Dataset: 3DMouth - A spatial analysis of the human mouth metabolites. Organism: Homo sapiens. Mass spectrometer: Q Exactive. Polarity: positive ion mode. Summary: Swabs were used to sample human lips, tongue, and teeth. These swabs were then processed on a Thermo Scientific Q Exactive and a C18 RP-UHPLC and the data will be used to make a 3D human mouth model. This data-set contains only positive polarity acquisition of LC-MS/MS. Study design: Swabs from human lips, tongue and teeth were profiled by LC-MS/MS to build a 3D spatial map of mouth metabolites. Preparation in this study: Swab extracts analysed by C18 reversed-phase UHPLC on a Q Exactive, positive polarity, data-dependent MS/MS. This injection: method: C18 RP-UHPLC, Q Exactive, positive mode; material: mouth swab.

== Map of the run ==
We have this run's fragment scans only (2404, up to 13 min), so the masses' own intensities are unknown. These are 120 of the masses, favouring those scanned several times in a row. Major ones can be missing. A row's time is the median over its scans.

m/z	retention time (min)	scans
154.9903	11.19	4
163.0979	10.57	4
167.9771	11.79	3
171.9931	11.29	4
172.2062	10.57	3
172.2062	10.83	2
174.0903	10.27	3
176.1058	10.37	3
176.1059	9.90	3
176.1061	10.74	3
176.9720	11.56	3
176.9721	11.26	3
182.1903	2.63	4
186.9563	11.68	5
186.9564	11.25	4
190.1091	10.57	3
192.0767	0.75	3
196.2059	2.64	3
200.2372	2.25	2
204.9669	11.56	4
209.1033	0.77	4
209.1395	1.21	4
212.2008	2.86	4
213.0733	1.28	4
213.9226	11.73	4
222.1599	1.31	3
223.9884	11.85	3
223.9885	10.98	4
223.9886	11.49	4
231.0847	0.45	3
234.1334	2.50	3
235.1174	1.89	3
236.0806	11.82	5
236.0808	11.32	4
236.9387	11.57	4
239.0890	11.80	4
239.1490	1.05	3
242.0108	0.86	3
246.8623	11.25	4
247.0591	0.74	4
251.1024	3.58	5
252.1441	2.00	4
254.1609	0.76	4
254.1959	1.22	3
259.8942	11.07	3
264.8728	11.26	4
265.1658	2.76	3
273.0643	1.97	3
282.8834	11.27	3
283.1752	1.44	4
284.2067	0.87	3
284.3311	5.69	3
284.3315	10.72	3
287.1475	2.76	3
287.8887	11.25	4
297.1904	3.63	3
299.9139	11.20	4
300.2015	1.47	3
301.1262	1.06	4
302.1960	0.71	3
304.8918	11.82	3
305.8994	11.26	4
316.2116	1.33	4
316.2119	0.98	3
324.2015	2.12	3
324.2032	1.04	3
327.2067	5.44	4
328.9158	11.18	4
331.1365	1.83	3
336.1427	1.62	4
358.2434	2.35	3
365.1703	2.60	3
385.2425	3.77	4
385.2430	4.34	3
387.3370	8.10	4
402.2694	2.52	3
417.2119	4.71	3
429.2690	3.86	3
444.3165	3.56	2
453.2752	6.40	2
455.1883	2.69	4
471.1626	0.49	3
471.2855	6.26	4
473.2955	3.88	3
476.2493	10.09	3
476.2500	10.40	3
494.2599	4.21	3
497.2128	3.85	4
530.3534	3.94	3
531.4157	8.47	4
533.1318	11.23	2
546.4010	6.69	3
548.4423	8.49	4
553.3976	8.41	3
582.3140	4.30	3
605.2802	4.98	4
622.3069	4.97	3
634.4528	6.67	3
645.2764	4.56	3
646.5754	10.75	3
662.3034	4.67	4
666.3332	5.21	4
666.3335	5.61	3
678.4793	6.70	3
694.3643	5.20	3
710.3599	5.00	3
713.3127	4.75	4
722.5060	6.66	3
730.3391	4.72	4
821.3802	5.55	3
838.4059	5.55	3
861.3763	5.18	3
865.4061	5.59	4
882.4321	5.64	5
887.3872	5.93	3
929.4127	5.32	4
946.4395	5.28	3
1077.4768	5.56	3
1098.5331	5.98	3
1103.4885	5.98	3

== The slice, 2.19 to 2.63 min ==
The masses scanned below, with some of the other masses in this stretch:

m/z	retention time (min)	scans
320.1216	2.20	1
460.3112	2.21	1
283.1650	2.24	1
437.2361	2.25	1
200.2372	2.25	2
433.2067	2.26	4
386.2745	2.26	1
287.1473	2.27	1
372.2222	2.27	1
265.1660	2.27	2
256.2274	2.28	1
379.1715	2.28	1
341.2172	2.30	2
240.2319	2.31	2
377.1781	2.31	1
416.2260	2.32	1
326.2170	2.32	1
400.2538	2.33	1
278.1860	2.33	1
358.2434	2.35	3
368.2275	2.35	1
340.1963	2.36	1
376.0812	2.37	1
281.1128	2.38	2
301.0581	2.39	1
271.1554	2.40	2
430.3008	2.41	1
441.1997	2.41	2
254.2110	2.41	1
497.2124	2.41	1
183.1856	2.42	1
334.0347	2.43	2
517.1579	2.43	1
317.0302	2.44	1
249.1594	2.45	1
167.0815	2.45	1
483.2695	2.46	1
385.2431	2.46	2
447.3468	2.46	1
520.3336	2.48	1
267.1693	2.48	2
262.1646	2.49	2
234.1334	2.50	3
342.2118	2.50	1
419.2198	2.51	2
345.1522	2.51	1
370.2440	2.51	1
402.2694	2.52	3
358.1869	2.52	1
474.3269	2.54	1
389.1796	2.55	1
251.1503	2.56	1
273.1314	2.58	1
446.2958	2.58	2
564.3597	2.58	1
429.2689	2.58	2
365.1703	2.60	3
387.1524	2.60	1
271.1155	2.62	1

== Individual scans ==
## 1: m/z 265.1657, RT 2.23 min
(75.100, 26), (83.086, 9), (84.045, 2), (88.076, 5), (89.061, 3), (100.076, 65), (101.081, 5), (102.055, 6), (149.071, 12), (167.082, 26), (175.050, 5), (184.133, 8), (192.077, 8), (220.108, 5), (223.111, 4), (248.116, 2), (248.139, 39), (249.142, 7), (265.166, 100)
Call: C13H21N4O2+; most likely C13H20N4O2 as [M+H]+. No structure assigned. Likely class: Benzene and substituted derivatives.
Peak assignments: 265.166: C13H21N4O2+ (precursor); 248.139: C13H18N3O2+ (loss of NH3); 220.108: C11H14N3O2+ (loss of C2H7N); 192.077: C9H10N3O2+ (loss of C4H11N); 184.133: C10H18NO2+ (loss of C3H3N3); 167.082: C8H11N2O2+ (loss of C5H10N2); 149.071: C8H9N2O+; 102.055: C4H8NO2+; 100.076: C5H10NO+; 88.076: C4H10NO+; 83.086: C6H11+

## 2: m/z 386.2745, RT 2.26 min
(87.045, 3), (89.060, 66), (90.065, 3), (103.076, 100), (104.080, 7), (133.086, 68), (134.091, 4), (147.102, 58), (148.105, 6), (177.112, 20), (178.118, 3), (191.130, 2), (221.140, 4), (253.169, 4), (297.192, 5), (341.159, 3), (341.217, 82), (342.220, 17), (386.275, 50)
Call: Tentative composition C17H40NO8+.
Peak assignments: 386.275: C17H40NO8+ (precursor); 341.217: C15H33O8+ (loss of C2H7N); 297.192: C13H29O7+ (loss of C4H11NO); 177.112: C8H17O4+; 147.102: C7H15O3+; 103.076: C5H11O2+; 89.060: C4H9O2+

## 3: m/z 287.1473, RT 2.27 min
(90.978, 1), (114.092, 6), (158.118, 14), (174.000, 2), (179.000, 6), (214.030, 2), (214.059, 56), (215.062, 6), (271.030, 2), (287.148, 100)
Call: Appears at about the same time as scan 1, and together they fit one molecule, C13H20N4O2, as [M+H]+ there and [M+Na]+ here. That would make the ion C13H20N4NaO2+.
Peak assignments: 287.148: C13H20N4NaO2+ (precursor); 214.059: C9H9N3NaO2+ (loss of C4H11N); 158.118: C8H16NO2+; 114.092: C6H12NO+

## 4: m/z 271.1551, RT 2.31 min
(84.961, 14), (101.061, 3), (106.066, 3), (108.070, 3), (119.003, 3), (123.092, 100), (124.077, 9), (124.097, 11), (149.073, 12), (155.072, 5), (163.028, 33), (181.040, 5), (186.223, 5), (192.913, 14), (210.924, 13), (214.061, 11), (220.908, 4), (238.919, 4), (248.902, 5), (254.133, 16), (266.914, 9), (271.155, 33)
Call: C15H19N4O+; most likely C15H18N4O as [M+H]+. No structure assigned.

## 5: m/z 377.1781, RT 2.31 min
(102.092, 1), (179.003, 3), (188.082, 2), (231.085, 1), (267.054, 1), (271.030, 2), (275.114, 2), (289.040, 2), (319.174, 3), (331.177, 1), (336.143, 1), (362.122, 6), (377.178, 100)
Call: Composition C15H30NaO9+; not identified further. Another ion of the same compound would help confirm this.

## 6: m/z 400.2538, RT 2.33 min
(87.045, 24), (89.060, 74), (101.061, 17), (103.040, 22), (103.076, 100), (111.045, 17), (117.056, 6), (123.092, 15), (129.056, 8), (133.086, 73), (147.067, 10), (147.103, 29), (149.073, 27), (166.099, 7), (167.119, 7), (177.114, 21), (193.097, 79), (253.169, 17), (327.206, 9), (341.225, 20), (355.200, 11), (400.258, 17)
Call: Tentative composition C17H38NO9+. This scan alone may not settle the call.
Peak assignments: 400.258: C17H38NO9+ (precursor); 355.200: C15H31O9+ (loss of C2H7N); 177.114: C8H17O4+; 147.103: C7H15O3+; 147.067: C6H11O4+; 129.056: C6H9O3+; 117.056: C5H9O3+; 111.045: C6H7O2+; 103.076: C5H11O2+; 103.040: C4H7O3+; 101.061: C5H9O2+; 89.060: C4H9O2+; 87.045: C4H7O2+

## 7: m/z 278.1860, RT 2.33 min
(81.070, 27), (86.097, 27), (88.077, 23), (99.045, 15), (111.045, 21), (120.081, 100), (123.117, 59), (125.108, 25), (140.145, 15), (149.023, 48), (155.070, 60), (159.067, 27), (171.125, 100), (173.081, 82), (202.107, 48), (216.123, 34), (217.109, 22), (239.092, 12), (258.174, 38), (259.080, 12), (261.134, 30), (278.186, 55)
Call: Fragments with one fitting formula: 140.145 C9H18N+, 88.077 C4H10NO+, 86.097 C5H12N+.

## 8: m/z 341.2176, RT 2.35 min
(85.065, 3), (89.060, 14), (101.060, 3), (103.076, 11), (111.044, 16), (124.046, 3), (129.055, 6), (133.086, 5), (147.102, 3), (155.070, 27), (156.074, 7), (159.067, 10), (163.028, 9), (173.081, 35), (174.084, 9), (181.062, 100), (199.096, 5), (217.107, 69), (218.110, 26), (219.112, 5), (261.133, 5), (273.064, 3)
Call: C15H33O8+; most likely C15H32O8 as [M+H]+. No structure assigned. Some main peaks are unassigned, so the spectrum may be mixed.

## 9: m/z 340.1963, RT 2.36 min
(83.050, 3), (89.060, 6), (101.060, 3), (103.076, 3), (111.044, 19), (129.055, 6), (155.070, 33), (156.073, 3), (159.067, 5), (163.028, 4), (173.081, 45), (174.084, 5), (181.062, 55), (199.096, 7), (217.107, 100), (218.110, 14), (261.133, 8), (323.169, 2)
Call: C14H30NO8+; most likely C14H26O8 as [M+NH4]+. No structure assigned. Some main peaks are unassigned, so the spectrum may be mixed.

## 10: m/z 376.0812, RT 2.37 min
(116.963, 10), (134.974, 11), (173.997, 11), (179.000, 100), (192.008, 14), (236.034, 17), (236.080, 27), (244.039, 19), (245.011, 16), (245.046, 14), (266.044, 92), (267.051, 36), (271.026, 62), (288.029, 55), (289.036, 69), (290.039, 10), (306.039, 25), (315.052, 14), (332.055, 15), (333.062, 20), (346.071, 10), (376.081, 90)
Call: Precursor loses CH2O to 346.071, C5H8O4 to 244.039. Candidate ion formulas, none certain: C13H18N3O8S+ 0.39.

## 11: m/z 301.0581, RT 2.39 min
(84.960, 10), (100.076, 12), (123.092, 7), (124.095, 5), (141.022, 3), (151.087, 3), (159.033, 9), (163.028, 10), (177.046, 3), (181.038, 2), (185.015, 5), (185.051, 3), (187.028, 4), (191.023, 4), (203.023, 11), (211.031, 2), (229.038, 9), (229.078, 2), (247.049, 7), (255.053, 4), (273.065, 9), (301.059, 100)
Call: Likely metal adduct ion.

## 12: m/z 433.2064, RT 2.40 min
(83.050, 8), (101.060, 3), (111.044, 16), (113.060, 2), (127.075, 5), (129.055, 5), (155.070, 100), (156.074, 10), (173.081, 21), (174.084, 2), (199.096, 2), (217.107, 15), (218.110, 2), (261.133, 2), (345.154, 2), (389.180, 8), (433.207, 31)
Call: [M+H]+ of C20H32O10; best candidate, uncertain: 1,4,7,14,17,20-hexaoxacyclohexacosane-8,13,21,26-tetrone, O=C1CCCCC(=O)OCCOCCOC(=O)CCCCC(=O)OCCOCCO1. Likely class: Carboxylic acids and derivatives.
Peak assignments: 433.207: C20H33O10+ (precursor); 389.180: C18H29O9+ (loss of C2H4O); 217.107: C10H17O5+; 129.055: C6H9O3+; 127.075: C7H11O2+; 111.044: C6H7O2+; 83.050: C5H7O+
Possible structures for C20H32O10 [M+H]+ (probability): 1,4,7,14,17,20-hexaoxacyclohexacosane-8,13,21,26-tetrone, O=C1CCCCC(=O)OCCOCCOC(=O)CCCCC(=O)OCCOCCO1, p=67%; none of these, p=33%

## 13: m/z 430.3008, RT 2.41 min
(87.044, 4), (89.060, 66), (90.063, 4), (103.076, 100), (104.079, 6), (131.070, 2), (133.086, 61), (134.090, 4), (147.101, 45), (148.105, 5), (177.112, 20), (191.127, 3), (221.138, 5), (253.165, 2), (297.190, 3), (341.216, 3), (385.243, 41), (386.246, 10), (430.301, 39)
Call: Precursor loses C2H7N to 385.243. Fragments with one fitting formula: 89.060 C4H9O2+.

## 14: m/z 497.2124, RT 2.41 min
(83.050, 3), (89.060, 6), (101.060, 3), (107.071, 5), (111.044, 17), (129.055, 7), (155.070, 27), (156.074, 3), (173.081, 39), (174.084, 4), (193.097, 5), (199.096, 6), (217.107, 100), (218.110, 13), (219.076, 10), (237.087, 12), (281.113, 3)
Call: Reads as magnesium adduct ion (MgC17H37N4O9S+). This scan alone may not settle the call.

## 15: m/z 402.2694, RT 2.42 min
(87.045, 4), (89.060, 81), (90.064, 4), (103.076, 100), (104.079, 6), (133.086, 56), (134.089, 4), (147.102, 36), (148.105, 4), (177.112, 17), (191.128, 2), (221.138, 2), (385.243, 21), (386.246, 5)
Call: Likely COCCOCCOCCOCCOCCOCCOCCOCCO (C17H36O9, [M+NH4]+).
Peak assignments: 385.243: C17H37O9+ (loss of NH3); 177.112: C8H17O4+; 147.102: C7H15O3+ from *CCOCCOCCOC; 103.076: C5H11O2+ from *CCOCCOC; 89.060: C4H9O2+
Possible structures for C17H36O9 [M+NH4]+ (probability): COCCOCCOCCOCCOCCOCCOCCOCCO, p=77%; none of these, p=23%

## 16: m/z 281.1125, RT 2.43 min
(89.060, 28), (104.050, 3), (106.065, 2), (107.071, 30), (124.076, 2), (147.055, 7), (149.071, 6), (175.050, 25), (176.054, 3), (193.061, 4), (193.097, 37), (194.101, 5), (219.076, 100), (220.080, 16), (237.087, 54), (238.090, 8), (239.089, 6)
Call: Fragments with one fitting formula: 89.060 C4H9O2+. Candidate ion formulas, none certain: C13H17N2O5+ 0.31.

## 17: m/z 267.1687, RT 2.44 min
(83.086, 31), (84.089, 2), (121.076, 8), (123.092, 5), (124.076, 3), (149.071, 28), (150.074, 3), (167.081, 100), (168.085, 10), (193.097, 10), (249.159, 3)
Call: Tentative composition C14H23N2O3+.
Peak assignments: 193.097: C10H13N2O2+ (loss of C4H10O); 167.081: C8H11N2O2+; 149.071: C8H9N2O+; 123.092: C7H11N2+; 121.076: C7H9N2+; 83.086: C6H11+

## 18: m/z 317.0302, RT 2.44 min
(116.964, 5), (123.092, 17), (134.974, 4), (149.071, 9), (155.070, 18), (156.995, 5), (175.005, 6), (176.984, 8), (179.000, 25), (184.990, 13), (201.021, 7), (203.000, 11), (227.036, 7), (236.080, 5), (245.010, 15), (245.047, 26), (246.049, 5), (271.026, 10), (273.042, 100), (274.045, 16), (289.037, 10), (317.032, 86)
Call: Precursor loses CO to 289.037, CO2 to 273.042, CH2O2 to 271.026, C5H8O4 to 184.990. Candidate ion formulas, none certain: C9H15KN2O6P+ 0.13.

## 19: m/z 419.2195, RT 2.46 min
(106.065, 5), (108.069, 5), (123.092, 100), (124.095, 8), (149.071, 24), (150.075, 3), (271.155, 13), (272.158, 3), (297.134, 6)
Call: Tentatively Cc1ccc(NC(=O)NC(C)c2ccccn2)cc1NC(=O)NC(C)c1ccccn1 or a related isomer (C23H26N6O2, [M+H]+). Likely class: Benzene and substituted derivatives.
Peak assignments: 297.134: C16H17N4O2+; 271.155: C15H19N4O+; 149.071: C8H9N2O+; 123.092: C7H11N2+; 106.065: C7H8N+

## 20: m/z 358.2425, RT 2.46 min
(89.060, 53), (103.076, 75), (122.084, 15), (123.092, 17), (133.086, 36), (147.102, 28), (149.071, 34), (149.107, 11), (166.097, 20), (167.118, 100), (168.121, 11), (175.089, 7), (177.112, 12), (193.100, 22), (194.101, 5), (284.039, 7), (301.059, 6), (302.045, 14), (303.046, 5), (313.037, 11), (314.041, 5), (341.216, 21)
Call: Composition C15H36NO8+; not identified further.
Peak assignments: 341.216: C15H33O8+ (loss of NH3); 177.112: C8H17O4+; 147.102: C7H15O3+; 103.076: C5H11O2+; 89.060: C4H9O2+

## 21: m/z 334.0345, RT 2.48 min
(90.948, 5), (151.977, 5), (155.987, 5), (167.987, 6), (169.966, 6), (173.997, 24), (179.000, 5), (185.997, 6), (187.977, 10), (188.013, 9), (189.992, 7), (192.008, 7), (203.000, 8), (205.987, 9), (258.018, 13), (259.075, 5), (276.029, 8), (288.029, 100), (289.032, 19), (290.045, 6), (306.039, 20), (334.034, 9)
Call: Reads as iron adduct ion (FeC11H18O8+).

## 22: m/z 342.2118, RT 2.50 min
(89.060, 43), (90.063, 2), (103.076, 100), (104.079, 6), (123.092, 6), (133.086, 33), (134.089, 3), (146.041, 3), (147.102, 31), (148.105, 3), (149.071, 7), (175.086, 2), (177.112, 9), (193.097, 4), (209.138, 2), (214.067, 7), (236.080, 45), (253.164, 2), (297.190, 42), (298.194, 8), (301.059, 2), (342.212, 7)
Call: Tentatively COCCOCCOCCOCCOCCOCCOC=O or a related isomer (C14H28O8, [M+NH4]+).
Peak assignments: 342.212: C14H32NO8+ (precursor); 297.190: C13H29O7+ (loss of CH3NO); 177.112: C8H17O4+; 147.102: C7H15O3+; 103.076: C5H11O2+; 89.060: C4H9O2+
Possible structures for C14H28O8 [M+NH4]+ (probability): COCCOCCOCCOCCOCCOCCOC=O, p=33%; none of these, p=67%

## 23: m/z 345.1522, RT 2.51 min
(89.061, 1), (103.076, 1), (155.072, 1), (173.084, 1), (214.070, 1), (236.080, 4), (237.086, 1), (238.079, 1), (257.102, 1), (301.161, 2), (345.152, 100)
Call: Tentative composition C14H26NaO8+.
Peak assignments: 345.152: C14H26NaO8+ (precursor); 301.161: C13H26NaO6+ (loss of CO2); 103.076: C5H11O2+; 89.061: C4H9O2+
Possible structures for C14H26O8 [M+Na]+ (probability): bis[2-(2-hydroxyethoxy)ethyl] hexanedioate, O=C(CCCCC(=O)OCCOCCO)OCCOCCO, p=8%; O=C(O)CCCCC(=O)OCCOCCOCCOCCO, p=4%; bis[2-(2-methoxyethoxy)ethyl] butanedioate, COCCOCCOC(=O)CCC(=O)OCCOCCOC, p=4%; none of these, p=84%

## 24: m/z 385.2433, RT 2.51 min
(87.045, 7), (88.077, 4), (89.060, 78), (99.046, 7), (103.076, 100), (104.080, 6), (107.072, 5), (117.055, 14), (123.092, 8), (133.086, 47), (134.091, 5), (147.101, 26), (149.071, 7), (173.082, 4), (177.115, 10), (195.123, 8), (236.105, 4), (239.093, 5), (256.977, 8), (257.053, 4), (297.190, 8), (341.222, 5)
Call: Appears at about the same time as scan 15, and the two masses fit one molecule, C17H36O9, as [M+NH4]+ there and [M+H]+ here. [M+H]+ of C17H36O9; best candidate, uncertain: COCCOCCOCCOCCOCCOCCOCCOCCO.
Peak assignments: 297.190: C13H29O7+ (loss of C4H8O2); 195.123: C8H19O5+; 147.101: C7H15O3+; 117.055: C5H9O3+; 107.072: C4H11O3+; 103.076: C5H11O2+; 99.046: C5H7O2+; 89.060: C4H9O2+; 87.045: C4H7O2+
Possible structures for C17H36O9 [M+H]+ (probability): COCCOCCOCCOCCOCCOCCOCCOCCO, p=51%; none of these, p=49%

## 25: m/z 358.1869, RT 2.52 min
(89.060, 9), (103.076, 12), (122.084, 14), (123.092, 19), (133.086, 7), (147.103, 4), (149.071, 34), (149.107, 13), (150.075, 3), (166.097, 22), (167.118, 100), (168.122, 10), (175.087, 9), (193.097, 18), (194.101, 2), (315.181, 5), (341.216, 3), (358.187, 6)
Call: C18H24N5O3+; most likely C18H23N5O3 as [M+H]+. No structure assigned.
Peak assignments: 358.187: C18H24N5O3+ (precursor); 315.181: C17H23N4O2+ (loss of HNCO); 193.097: C10H13N2O2+; 175.087: C10H11N2O+; 167.118: C9H15N2O+; 166.097: C8H12N3O+; 149.107: C9H13N2+; 149.071: C8H9N2O+; 123.092: C7H11N2+; 103.076: C5H11O2+

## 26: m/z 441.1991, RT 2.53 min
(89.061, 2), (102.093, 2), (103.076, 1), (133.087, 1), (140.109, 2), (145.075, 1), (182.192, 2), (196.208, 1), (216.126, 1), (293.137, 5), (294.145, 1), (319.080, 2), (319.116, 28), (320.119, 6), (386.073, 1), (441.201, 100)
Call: C23H26N6NaO2+; most likely C23H26N6O2 as [M+Na]+. No structure assigned. Likely class: Benzene and substituted derivatives. Another ion of the same compound would help confirm this.
Peak assignments: 441.201: C23H26N6NaO2+ (precursor); 140.109: C8H14NO+; 102.093: C5H12NO+

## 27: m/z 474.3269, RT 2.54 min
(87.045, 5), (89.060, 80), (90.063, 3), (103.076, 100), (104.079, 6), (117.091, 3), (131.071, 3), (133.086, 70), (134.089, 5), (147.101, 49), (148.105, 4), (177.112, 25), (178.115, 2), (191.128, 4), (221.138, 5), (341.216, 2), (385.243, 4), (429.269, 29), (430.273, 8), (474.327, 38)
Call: C21H48NO10+; most likely C21H44O10 as [M+NH4]+. No structure assigned. Likely class: Organooxygen compounds. This scan alone may not settle the call.
Peak assignments: 474.327: C21H48NO10+ (precursor); 429.269: C19H41O10+ (loss of C2H7N); 221.138: C10H21O5+; 177.112: C8H17O4+; 147.101: C7H15O3+; 103.076: C5H11O2+; 89.060: C4H9O2+; 87.045: C4H7O2+

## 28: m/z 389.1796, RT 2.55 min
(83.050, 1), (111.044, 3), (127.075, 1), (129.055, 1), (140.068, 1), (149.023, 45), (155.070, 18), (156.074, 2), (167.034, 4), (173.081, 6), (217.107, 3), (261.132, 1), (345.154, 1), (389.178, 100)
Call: [M+H]+ of C18H28O9; best candidate, uncertain: 1,4,7,14,17-pentaoxacyclotricosane-8,13,18,23-tetrone, O=C1CCCCC(=O)OCCOC(=O)CCCCC(=O)OCCOCCO1.
Peak assignments: 389.178: C18H29O9+ (precursor); 217.107: C10H17O5+; 167.034: C8H7O4+; 149.023: C8H5O3+; 111.044: C6H7O2+
Possible structures for C18H28O9 [M+H]+ (probability): 1,4,7,14,17-pentaoxacyclotricosane-8,13,18,23-tetrone, O=C1CCCCC(=O)OCCOC(=O)CCCCC(=O)OCCOCCO1, p=63%; none of these, p=37%

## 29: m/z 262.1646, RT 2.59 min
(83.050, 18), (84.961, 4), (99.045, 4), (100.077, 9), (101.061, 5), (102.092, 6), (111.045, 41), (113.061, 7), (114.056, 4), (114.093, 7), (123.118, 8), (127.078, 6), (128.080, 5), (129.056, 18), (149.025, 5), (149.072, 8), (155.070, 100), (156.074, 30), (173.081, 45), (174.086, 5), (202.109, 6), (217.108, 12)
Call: C12H24NO5+; most likely C12H20O5 as [M+NH4]+. No structure assigned. This scan alone may not settle the call.
Peak assignments: 217.108: C10H17O5+ (loss of C2H7N); 202.109: C9H16NO4+ (loss of C3H8O); 129.056: C6H9O3+; 123.118: C9H15+; 113.061: C6H9O2+; 111.045: C6H7O2+; 101.061: C5H9O2+; 99.045: C5H7O2+; 83.050: C5H7O+

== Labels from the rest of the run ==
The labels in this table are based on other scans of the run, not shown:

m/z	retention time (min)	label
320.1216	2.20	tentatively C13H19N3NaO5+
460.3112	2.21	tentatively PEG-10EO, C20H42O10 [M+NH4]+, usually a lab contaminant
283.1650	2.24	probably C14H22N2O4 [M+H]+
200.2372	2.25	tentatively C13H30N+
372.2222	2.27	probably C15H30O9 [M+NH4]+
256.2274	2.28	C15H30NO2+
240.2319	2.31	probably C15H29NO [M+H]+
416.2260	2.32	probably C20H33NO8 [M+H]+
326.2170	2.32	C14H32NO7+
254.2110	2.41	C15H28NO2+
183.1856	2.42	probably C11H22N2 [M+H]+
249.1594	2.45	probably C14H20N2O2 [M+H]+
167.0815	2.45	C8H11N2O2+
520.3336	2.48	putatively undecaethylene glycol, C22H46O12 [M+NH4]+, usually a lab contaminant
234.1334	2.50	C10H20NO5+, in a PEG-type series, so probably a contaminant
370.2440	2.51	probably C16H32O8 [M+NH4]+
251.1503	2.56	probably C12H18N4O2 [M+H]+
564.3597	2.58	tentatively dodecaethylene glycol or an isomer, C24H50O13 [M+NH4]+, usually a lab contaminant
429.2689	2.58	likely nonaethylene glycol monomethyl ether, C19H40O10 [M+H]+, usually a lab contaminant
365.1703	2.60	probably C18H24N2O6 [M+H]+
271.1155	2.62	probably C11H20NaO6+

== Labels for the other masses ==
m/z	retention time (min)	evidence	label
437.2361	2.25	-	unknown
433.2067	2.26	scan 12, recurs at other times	tentatively 1,4,7,14,17,20-hexaoxacyclohexacosane-8,13,21,26-tetrone, C20H32O10 [M+H]+, usually a lab contaminant (perhaps background, or a peak's tail)
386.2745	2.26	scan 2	tentatively C17H40NO8+, in a PEG-type series, so probably a contaminant
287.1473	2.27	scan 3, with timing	probably [M+Na]+ of the molecule that gives 265.1660 (C13H20N4O2)
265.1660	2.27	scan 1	probably C13H20N4O2 [M+H]+
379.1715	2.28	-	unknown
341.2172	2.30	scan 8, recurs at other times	probably C15H32O8 [M+H]+ (the spectrum may be mixed) (perhaps background, or a peak's tail)
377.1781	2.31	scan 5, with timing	probably [M+Na]+ of the molecule that gives 372.2222 (C15H30O9)
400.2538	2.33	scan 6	tentatively C17H38NO9+
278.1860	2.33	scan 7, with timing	probably [M+K]+ of the molecule that gives 240.2319 (C15H29NO)
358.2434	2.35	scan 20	C15H36NO8+, in a PEG-type series, so probably a contaminant
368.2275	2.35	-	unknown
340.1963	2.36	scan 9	probably C14H26O8 [M+NH4]+ (the spectrum may be mixed)
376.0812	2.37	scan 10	unknown
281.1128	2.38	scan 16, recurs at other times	unknown (perhaps background, or a peak's tail)
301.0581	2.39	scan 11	probably a metal adduct ion
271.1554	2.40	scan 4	probably C15H18N4O [M+H]+
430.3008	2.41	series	likely a PEG-type polymer or detergent, one of a series 44.026 Da apart in neutral mass
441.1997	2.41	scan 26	probably C23H26N6O2 [M+Na]+
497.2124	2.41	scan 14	probably a magnesium adduct ion
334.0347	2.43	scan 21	probably an iron adduct ion
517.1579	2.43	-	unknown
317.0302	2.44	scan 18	unknown
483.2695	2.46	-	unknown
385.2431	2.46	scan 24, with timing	probably [M+H]+ of the molecule that gives 402.2694 (likely COCCOCCOCCOCCOCCOCCOCCOCCO), usually a lab contaminant
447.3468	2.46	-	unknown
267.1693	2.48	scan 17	tentatively C14H23N2O3+
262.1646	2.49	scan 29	probably C12H20O5 [M+NH4]+, in a PEG-type series, so probably a contaminant
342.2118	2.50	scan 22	tentatively COCCOCCOCCOCCOCCOCCOC=O or an isomer, C14H28O8 [M+NH4]+, usually a lab contaminant
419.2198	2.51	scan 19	tentatively Cc1ccc(NC(=O)NC(C)c2ccccn2)cc1NC(=O)NC(C)c1ccccn1 or an isomer, C23H26N6O2 [M+H]+
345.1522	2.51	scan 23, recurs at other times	tentatively C14H26NaO8+ (perhaps background, or a peak's tail)
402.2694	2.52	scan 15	likely COCCOCCOCCOCCOCCOCCOCCOCCO, C17H36O9 [M+NH4]+, usually a lab contaminant
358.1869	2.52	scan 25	probably C18H23N5O3 [M+H]+
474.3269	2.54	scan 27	probably C21H44O10 [M+NH4]+, in a PEG-type series, so probably a contaminant
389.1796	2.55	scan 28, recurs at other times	tentatively 1,4,7,14,17-pentaoxacyclotricosane-8,13,18,23-tetrone, C18H28O9 [M+H]+, usually a lab contaminant (perhaps background, or a peak's tail)
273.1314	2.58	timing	probably [M+Na]+ of the molecule that gives 251.1503 (C12H18N4O2)
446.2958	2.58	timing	probably [M+NH4]+ of the molecule that gives 429.2689 (likely nonaethylene glycol monomethyl ether), usually a lab contaminant
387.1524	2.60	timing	probably [M+Na]+ of the molecule that gives 365.1703 (C18H24N2O6)

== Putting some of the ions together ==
- At 2.27 min, 2 masses probably come from one molecule, C15H30O9: 372.2222 [M+NH4]+ and 377.1781 [M+Na]+.
- At 2.27 min, 2 masses probably come from one molecule, C13H20N4O2: 265.1660 [M+H]+ and 287.1473 [M+Na]+.
- At 2.31 min, 2 masses probably come from one molecule, C15H29NO: 240.2319 [M+H]+ and 278.1860 [M+K]+.
- At 2.52 min, 2 masses probably come from one molecule, likely COCCOCCOCCOCCOCCOCCOCCOCCO (C17H36O9), usually a lab contaminant: 402.2694 [M+NH4]+ and 385.2431 [M+H]+.
- At 2.56 min, 2 masses probably come from one molecule, C12H18N4O2: 251.1503 [M+H]+ and 273.1314 [M+Na]+.
- At 2.58 min, 2 masses probably come from one molecule, likely nonaethylene glycol monomethyl ether (C19H40O10), usually a lab contaminant: 429.2689 [M+H]+ and 446.2958 [M+NH4]+.
- At 2.60 min, 2 masses probably come from one molecule, C18H24N2O6: 365.1703 [M+H]+ and 387.1524 [M+Na]+.